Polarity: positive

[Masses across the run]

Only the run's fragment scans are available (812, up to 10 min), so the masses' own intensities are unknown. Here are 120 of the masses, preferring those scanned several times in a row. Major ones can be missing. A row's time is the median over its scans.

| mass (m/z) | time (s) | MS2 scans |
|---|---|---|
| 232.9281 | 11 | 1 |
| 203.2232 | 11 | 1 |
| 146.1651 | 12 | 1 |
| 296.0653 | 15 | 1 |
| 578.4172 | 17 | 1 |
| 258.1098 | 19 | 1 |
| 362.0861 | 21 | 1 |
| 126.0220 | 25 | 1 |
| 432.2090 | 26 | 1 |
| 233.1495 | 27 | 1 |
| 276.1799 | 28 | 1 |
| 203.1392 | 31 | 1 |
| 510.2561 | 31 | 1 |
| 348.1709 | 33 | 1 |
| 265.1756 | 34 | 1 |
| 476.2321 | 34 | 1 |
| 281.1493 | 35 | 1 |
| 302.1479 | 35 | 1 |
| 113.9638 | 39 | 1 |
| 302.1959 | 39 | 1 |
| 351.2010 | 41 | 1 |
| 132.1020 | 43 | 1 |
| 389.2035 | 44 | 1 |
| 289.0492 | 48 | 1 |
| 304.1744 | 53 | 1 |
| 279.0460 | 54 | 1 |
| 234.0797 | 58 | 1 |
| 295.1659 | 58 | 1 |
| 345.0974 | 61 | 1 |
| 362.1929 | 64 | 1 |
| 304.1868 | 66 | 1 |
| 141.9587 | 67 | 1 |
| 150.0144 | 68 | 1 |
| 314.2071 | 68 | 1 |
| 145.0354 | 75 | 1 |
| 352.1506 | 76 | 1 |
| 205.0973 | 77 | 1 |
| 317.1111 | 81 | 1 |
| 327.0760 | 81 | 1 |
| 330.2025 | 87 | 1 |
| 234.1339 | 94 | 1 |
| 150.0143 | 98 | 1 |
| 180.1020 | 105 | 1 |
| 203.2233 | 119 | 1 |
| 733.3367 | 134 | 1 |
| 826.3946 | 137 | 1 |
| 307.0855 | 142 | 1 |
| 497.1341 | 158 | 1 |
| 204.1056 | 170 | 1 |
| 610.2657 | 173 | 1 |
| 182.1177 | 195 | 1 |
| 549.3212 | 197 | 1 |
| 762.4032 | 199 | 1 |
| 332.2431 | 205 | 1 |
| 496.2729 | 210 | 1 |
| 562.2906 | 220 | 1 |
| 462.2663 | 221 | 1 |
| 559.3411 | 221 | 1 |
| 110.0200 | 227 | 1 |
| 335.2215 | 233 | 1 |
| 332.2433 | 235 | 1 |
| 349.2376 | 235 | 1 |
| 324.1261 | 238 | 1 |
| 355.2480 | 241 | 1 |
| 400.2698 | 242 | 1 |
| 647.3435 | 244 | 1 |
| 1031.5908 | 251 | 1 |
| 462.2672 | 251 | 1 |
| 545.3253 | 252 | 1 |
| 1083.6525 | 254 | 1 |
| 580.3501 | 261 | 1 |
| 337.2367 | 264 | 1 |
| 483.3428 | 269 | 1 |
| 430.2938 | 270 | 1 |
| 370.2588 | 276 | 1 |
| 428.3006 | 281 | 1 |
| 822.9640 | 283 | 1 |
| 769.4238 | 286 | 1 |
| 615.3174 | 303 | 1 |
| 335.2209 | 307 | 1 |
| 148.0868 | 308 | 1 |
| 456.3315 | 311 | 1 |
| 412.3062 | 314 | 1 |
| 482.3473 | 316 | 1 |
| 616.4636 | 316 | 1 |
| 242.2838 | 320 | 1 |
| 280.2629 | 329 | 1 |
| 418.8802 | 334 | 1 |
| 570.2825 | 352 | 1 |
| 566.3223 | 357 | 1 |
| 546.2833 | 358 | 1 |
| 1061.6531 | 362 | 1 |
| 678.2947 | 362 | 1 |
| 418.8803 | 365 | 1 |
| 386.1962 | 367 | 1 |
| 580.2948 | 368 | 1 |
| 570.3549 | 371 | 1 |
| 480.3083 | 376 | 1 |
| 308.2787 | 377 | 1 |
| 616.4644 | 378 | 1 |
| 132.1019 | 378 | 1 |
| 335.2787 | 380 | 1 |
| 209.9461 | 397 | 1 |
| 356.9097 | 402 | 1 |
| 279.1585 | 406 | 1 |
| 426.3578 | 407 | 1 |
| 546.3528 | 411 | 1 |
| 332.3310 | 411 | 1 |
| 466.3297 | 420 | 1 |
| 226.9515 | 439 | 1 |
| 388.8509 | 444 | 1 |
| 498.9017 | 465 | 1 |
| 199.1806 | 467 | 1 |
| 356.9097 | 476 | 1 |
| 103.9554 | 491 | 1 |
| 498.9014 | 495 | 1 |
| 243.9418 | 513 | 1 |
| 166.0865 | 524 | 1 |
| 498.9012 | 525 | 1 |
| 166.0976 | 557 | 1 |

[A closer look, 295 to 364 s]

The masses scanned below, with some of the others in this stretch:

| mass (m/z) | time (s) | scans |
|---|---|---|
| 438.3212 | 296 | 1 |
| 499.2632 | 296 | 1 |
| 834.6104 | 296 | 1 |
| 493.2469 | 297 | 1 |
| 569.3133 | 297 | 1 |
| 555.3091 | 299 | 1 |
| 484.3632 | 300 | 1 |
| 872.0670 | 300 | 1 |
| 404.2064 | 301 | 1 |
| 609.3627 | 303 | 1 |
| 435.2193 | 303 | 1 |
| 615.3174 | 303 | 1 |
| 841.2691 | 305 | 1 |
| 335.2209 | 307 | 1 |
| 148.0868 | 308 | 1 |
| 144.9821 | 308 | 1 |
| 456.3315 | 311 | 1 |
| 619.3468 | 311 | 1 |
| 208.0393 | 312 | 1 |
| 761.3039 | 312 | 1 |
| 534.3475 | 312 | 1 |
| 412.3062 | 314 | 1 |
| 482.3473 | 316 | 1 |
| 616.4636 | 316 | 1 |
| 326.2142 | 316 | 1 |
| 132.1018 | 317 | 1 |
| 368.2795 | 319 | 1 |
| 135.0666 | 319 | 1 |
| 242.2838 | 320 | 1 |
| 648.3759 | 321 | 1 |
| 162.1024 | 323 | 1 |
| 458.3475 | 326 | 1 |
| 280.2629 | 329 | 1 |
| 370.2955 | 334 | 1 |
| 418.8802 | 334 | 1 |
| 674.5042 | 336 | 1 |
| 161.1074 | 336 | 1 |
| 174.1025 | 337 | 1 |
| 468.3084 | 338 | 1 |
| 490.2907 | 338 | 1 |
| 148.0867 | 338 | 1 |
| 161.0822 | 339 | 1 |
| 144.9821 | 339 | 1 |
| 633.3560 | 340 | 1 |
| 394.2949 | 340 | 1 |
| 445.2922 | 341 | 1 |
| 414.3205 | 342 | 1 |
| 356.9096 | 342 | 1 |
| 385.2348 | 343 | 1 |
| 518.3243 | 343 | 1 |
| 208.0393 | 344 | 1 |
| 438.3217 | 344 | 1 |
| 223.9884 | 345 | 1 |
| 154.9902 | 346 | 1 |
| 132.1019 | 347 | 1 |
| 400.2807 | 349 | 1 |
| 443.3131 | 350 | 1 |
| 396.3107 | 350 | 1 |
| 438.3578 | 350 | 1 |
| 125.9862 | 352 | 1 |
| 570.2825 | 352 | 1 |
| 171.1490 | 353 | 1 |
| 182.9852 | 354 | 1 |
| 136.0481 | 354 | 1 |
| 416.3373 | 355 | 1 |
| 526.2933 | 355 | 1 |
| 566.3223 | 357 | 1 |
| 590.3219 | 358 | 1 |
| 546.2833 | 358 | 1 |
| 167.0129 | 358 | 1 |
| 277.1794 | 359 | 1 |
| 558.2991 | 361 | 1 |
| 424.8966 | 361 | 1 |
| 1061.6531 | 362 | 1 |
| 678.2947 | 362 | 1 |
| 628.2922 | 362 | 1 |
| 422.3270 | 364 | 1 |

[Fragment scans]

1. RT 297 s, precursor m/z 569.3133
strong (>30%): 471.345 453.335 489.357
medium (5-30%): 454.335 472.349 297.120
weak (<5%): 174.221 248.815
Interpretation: Likely formula C28H50O8S ([M+Na]+, ion C28H50NaO8S+). Class: Steroids and steroid derivatives.
Annotated peaks: 471.345 C28H48NaO4+ loss of H2O4S; 489.357 C28H50NaO5+ loss of SO3

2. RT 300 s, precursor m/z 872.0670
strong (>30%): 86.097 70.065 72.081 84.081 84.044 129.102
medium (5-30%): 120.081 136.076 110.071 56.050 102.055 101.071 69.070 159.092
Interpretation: Fragments with one fitting formula: 159.092 C10H11N2+, 136.076 C8H10NO+, 129.102 C6H13N2O+, 120.081 C8H10N+, 110.071 C5H8N3+, 102.055 C4H8NO2+, 101.071 C4H9N2O+, 86.097 C5H12N+, 84.081 C5H10N+, 84.044 C4H6NO+, 72.081 C4H10N+, 70.065 C4H8N+, 69.070 C5H9+, 56.050 C3H6N+. Possible markers: 136.076 (tyrosine immonium), 120.081 (phenylalanine immonium), 110.071 (histidine immonium).

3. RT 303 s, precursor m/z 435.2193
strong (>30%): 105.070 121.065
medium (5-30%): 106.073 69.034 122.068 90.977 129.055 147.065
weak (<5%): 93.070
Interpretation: Fragments with one fitting formula: 129.055 C6H9O3+, 121.065 C8H9O+, 105.070 C8H9+, 69.034 C4H5O+.

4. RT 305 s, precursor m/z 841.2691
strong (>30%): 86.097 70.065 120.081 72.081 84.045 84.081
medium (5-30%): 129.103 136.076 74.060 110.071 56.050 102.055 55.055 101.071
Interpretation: Fragments with one fitting formula: 136.076 C8H10NO+, 129.103 C6H13N2O+, 120.081 C8H10N+, 110.071 C5H8N3+, 102.055 C4H8NO2+, 101.071 C4H9N2O+, 86.097 C5H12N+, 84.081 C5H10N+, 84.045 C4H6NO+, 74.060 C3H8NO+, 72.081 C4H10N+, 70.065 C4H8N+, 56.050 C3H6N+, 55.055 C4H7+. Possible markers: 136.076 (tyrosine immonium), 120.081 (phenylalanine immonium), 86.097 (leucine or isoleucine immonium).

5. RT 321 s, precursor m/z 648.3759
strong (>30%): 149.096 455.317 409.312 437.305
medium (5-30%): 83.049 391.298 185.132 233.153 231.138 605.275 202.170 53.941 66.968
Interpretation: Likely formula C35H50O10 ([M+NH4]+, ion C35H54NO10+).
Annotated peaks: 83.049 C5H7O+; 149.096 C10H13O+; 185.132 C14H17+; 231.138 C15H19O2+; 233.153 C15H21O2+; 391.298 C28H39O+; 409.312 C28H41O2+; 437.305 C29H41O3+; 455.317 C29H43O4+

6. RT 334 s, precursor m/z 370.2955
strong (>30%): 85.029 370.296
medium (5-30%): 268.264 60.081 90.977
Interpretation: Likely formula C21H40NO4 ([M]+, ion C21H40NO4+). Class: Fatty Acyls.
Annotated peaks: 60.081 C3H10N+; 85.029 C4H5O2+; 268.264 C17H34NO+; 370.296 C21H40NO4+ precursor

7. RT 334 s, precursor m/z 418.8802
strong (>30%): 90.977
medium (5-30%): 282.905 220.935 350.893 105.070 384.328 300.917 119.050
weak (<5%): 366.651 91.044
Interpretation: Likely inorganic or metal-containing ion.

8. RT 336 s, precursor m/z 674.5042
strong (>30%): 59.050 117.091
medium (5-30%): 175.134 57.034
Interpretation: [M+NH4]+ of C33H68O12, probably PPG (11), CC(O)COC(C)COC(C)COC(C)COC(C)COC(C)COC(C)COC(C)COC(C)COC(C)COC(C)CO. Class: Organooxygen compounds.
Annotated peaks: 57.034 C3H5O+; 59.050 C3H7O+; 117.091 C6H13O2+; 175.134 C9H19O3+
Possible structures for C33H68O12 [M+NH4]+ (probability): PPG (11), CC(O)COC(C)COC(C)COC(C)COC(C)COC(C)COC(C)COC(C)COC(C)COC(C)COC(C)CO (83%); none of these (17%)

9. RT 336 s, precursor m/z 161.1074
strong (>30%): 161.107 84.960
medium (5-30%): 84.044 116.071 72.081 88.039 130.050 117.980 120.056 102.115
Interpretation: Tentative composition C10H13N2+. This scan alone may not settle the call.

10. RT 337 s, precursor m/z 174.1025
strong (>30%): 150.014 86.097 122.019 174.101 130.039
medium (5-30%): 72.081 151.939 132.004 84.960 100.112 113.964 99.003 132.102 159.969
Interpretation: Tentative composition C10H12N3+. The call may need more than this one scan.

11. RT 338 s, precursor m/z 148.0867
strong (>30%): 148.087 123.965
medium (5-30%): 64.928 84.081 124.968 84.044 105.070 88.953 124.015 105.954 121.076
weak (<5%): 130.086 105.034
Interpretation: Tentative composition C8H10N3+. This scan alone may not settle the call.

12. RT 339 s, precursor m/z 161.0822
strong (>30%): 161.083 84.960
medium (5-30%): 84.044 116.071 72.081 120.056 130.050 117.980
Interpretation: Tentative composition C8H9N4+.

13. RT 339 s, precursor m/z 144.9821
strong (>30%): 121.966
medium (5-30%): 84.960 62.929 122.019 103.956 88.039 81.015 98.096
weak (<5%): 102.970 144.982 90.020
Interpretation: Likely inorganic or metal-containing ion.

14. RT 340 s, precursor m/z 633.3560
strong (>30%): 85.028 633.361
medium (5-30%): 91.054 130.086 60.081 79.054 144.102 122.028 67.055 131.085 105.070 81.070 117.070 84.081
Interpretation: Fragments with one fitting formula: 144.102 C7H14NO2+, 131.085 C10H11+, 130.086 C6H12NO2+, 117.070 C9H9+, 105.070 C8H9+, 91.054 C7H7+, 85.028 C4H5O2+, 84.081 C5H10N+, 81.070 C6H9+, 79.054 C6H7+, 67.055 C5H7+, 60.081 C3H10N+. Possible markers: 91.054 (benzyl or tropylium), 85.028 (the acylcarnitine marker).

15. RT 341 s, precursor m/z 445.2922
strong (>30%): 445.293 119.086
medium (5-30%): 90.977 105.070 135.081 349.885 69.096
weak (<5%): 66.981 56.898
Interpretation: [M+Na]+ of C25H42O5; a weak lead is Cholic Acid, Methyl Ester, COC(=O)CCC(C)C1CCC2C3C(O)CC4CC(O)CCC4(C)C3CC(O)C12C or something close to it. Class: Steroids and steroid derivatives. This ion alone may not settle the call.
Annotated peaks: 105.070 C8H9+; 119.086 C9H11+; 135.081 C9H11O+; 445.293 C25H42NaO5+ precursor

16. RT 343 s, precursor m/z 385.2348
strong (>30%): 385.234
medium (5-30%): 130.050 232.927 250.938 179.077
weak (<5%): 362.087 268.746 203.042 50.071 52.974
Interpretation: Tentative composition C22H34NaO4+. This scan alone may not settle the call.

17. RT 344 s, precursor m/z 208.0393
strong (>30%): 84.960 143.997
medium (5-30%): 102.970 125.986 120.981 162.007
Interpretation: Probably not a sample metabolite as such: calcium adduct ion, CaC7H10N3O2+.

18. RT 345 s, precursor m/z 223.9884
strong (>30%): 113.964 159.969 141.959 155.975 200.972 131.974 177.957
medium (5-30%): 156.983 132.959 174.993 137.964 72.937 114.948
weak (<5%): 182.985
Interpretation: Likely inorganic or metal-containing ion.

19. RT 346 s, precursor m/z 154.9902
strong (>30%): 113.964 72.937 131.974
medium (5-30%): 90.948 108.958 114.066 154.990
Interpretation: Likely inorganic or metal-containing ion.

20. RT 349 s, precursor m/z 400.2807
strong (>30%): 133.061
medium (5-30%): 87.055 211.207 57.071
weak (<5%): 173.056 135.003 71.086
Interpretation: [M+H]+ of C20H37N3O5; a weak lead is CCCCCCCCCCCCCC(=O)NCC(=O)NC(CC(N)=O)C(=O)O or something close to it. Class: Carboxylic acids and derivatives.
Annotated peaks: 57.071 C4H9+; 71.086 C5H11+; 87.055 C3H7N2O+; 133.061 C4H9N2O3+; 173.056 C6H9N2O4+; 211.207 C14H27O+

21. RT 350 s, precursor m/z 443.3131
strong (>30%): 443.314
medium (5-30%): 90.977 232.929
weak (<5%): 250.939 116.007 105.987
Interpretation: Composition C26H44NaO4+; not identified further. This ion alone may not settle the call.

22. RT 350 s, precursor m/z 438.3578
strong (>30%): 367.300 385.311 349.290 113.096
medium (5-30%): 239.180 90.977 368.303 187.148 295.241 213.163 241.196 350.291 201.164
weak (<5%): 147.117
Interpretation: [M+NH4]+ of C26H44O4; best candidate, uncertain: CCC(=O)CCC(C)C1CCC2C3C(O)CC4CC(O)CCC4(C)C3CC(O)C12C. Class: Steroids and steroid derivatives.
Annotated peaks: 113.096 C7H13O+; 147.117 C11H15+; 187.148 C14H19+; 201.164 C15H21+; 213.163 C16H21+; 239.180 C18H23+; 349.290 C26H37+; 367.300 C26H39O+; 385.311 C26H41O2+ loss of 2 H2O + NH3
Possible structures for C26H44O4 [M+NH4]+ (probability): CCC(=O)CCC(C)C1CCC2C3C(O)CC4CC(O)CCC4(C)C3CC(O)C12C (52%); none of these (48%)

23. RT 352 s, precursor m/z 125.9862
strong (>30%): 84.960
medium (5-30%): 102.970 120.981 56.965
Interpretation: Probably not a sample metabolite as such: calcium adduct ion, CaC3H4NO2+.

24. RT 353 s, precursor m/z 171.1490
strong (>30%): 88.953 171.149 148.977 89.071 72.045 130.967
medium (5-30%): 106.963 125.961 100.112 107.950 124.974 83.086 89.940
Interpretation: Likely formula C9H18N2O ([M+H]+, ion C9H19N2O+). Some main peaks are unassigned, so the spectrum may be mixed.

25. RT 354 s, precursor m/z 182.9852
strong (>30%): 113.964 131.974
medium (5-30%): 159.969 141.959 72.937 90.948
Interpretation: Likely inorganic or metal-containing ion.

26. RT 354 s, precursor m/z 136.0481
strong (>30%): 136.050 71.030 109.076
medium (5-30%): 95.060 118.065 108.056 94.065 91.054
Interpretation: Composition C4H7N3NaO+; not identified further. This ion alone may not settle the call.

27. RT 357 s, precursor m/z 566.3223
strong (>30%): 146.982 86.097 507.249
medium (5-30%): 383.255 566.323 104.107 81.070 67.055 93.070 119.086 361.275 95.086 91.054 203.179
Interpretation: Likely formula C28H50NO7P ([M+Na]+, ion C28H50NNaO7P+). Class: Glycerophospholipids.
Annotated peaks: 67.055 C5H7+; 81.070 C6H9+; 86.097 C5H12N+; 91.054 C7H7+; 93.070 C7H9+; 95.086 C7H11+; 104.107 C5H14NO+; 119.086 C9H11+; 146.982 C2H5NaO4P+; 203.179 C15H23+; 361.275 C23H37O3+; 507.249 C25H41NaO7P+ loss of C3H9N; 566.323 C28H50NNaO7P+ precursor

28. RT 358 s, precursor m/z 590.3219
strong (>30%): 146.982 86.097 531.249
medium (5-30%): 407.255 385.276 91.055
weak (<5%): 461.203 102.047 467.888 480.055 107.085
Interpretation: Tentatively the lipid LPC 22:6 (C30H50NO7P, [M+Na]+).
Annotated peaks: 86.097 C5H12N+; 91.055 C7H7+; 107.085 C8H11+; 146.982 C2H5NaO4P+; 531.249 C27H41NaO7P+ loss of C3H9N

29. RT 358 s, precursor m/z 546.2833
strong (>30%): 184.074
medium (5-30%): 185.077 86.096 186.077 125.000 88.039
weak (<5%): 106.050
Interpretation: Tentatively the lipid LPS 20:4 (C26H44NO9P, [M+H]+).
Annotated peaks: 86.096 C5H12N+; 88.039 C3H6NO2+; 106.050 C3H8NO3+; 125.000 C2H6O4P+; 184.074 C5H15NO4P+

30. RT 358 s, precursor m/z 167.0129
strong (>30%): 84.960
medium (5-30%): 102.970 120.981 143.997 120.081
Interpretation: Likely inorganic or metal-containing ion.

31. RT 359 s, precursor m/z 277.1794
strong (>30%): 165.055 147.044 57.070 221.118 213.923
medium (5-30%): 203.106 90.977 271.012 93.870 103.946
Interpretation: [M+H]+ of C17H24O3; best candidate, uncertain: 3,5-Di-tert-butyl-4-hydroxycinnamic acid, (E)-, CC(C)(C)c1cc(C=CC(=O)O)cc(C(C)(C)C)c1O. Class: Cinnamic acids and derivatives.
Annotated peaks: 57.070 C4H9+; 147.044 C9H7O2+; 165.055 C9H9O3+; 203.106 C13H15O2+ loss of C4H10O; 221.118 C13H17O3+ loss of C4H8
Possible structures for C17H24O3 [M+H]+ (probability): 3,5-Di-tert-butyl-4-hydroxycinnamic acid, (E)-, CC(C)(C)c1cc(C=CC(=O)O)cc(C(C)(C)C)c1O (52%); 6,8-ditert-butyl-2-hydroxy-2,3-dihydrochromen-4-one, CC(C)(C)c1cc2c(c(C(C)(C)C)c1)OC(O)CC2=O (4%); none of these (44%)

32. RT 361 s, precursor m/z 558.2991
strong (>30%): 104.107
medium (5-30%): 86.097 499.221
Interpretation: Fragments with one fitting formula: 104.107 C5H14NO+, 86.097 C5H12N+. Possible markers: 104.107 (choline), 86.097 (leucine or isoleucine immonium). Candidate ion formulas, none certain: C30H44N3O5S+, score 0.13.

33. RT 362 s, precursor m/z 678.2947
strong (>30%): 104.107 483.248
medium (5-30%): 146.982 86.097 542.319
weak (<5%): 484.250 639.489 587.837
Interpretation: Fragments with one fitting formula: 104.107 C5H14NO+, 86.097 C5H12N+. Possible markers: 104.107 (choline).

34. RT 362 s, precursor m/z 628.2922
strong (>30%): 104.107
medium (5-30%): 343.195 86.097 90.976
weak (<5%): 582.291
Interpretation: Fragments with one fitting formula: 104.107 C5H14NO+, 86.097 C5H12N+. Possible markers: 104.107 (choline).

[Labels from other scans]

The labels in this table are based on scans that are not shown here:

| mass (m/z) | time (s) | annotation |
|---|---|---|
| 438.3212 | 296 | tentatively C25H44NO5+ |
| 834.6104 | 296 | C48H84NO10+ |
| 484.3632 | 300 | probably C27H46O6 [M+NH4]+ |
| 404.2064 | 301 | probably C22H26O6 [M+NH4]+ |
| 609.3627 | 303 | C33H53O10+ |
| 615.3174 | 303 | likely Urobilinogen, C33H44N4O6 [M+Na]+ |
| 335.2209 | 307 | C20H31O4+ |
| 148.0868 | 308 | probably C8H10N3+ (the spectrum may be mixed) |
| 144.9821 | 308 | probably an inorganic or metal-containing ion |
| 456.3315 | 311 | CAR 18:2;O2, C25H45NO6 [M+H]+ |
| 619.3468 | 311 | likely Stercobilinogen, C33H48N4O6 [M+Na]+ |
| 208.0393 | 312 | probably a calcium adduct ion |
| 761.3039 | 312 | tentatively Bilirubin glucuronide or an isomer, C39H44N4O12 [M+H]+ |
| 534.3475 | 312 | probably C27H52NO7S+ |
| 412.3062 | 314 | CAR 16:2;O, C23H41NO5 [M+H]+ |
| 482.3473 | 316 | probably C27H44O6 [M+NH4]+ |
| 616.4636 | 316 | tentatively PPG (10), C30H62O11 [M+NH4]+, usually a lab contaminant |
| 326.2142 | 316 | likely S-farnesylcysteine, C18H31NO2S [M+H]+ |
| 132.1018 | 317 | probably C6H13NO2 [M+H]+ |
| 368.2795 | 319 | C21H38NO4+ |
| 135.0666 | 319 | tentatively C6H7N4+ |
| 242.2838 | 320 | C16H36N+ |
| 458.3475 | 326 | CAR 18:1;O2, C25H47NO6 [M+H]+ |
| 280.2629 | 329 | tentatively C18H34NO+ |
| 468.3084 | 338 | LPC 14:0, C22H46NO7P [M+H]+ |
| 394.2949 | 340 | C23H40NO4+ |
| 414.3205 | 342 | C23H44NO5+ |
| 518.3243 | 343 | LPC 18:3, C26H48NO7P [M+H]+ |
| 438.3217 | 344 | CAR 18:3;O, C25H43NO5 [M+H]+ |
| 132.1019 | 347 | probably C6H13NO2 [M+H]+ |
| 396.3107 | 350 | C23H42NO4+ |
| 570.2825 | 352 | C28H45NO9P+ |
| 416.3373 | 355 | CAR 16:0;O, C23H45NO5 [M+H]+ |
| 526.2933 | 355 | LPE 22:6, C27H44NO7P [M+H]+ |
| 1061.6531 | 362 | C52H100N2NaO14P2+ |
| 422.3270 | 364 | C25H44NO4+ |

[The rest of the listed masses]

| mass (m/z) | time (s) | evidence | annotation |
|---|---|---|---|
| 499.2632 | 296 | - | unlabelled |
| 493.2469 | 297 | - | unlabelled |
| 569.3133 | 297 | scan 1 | probably C28H50O8S [M+Na]+ |
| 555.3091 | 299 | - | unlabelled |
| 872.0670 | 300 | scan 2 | unlabelled |
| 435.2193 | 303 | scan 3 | unlabelled |
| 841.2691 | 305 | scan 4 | unlabelled |
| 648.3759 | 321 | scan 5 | probably C35H50O10 [M+NH4]+ |
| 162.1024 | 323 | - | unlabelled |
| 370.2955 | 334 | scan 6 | probably C21H40NO4 [M]+ |
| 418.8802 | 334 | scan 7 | probably an inorganic or metal-containing ion |
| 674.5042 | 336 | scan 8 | likely PPG (11), C33H68O12 [M+NH4]+, usually a lab contaminant |
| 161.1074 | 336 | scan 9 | tentatively C10H13N2+ |
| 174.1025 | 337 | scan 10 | tentatively C10H12N3+ |
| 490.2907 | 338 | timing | probably [M+Na]+ of the molecule that gives 468.3084 (LPC 14:0) |
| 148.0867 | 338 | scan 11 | tentatively C8H10N3+ |
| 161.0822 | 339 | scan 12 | tentatively C8H9N4+ |
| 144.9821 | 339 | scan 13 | probably an inorganic or metal-containing ion |
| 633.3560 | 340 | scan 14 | unlabelled |
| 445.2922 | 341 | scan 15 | tentatively Cholic Acid, Methyl Ester or an isomer, C25H42O5 [M+Na]+ |
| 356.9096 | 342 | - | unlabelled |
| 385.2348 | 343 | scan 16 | tentatively C22H34NaO4+ |
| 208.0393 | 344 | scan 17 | probably a calcium adduct ion |
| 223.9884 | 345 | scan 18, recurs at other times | probably an inorganic or metal-containing ion (perhaps background, or a peak's tail) |
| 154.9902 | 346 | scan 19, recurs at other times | probably an inorganic or metal-containing ion (perhaps background, or a peak's tail) |
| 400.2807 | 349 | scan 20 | tentatively CCCCCCCCCCCCCC(=O)NCC(=O)NC(CC(N)=O)C(=O)O or an isomer, C20H37N3O5 [M+H]+ |
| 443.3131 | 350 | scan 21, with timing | probably [M+Na]+ of the molecule that gives 438.3578 (C26H44O4) |
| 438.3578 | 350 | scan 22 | tentatively CCC(=O)CCC(C)C1CCC2C3C(O)CC4CC(O)CCC4(C)C3CC(O)C12C, C26H44O4 [M+NH4]+ |
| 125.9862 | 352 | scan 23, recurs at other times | probably a calcium adduct ion (perhaps background, or a peak's tail) |
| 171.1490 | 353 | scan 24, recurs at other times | probably C9H18N2O [M+H]+ (the spectrum may be mixed) (perhaps background, or a peak's tail) |
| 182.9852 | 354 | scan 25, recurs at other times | probably an inorganic or metal-containing ion (perhaps background, or a peak's tail) |
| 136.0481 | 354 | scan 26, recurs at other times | probably C4H7N3NaO+ (perhaps background, or a peak's tail) |
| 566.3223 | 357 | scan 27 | probably C28H50NO7P [M+Na]+ |
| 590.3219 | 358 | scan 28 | tentatively LPC 22:6, C30H50NO7P [M+Na]+ |
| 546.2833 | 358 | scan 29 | tentatively LPS 20:4, C26H44NO9P [M+H]+ |
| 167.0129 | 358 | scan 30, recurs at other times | probably an inorganic or metal-containing ion (perhaps background, or a peak's tail) |
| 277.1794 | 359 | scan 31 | tentatively 3,5-Di-tert-butyl-4-hydroxycinnamic acid, (E)-, C17H24O3 [M+H]+, usually a lab contaminant |
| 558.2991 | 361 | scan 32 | unlabelled |
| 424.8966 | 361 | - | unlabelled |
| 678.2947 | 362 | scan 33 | unlabelled |
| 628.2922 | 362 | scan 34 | unlabelled |

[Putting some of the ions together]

- At 338 s, 2 masses probably come from one molecule, LPC 14:0 (C22H46NO7P): 468.3084 [M+H]+ and 490.2907 [M+Na]+.
- At 350 s, 2 masses probably come from one molecule, tentatively CCC(=O)CCC(C)C1CCC2C3C(O)CC4CC(O)CCC4(C)C3CC(O)C12C (C26H44O4): 438.3578 [M+NH4]+ and 443.3131 [M+Na]+.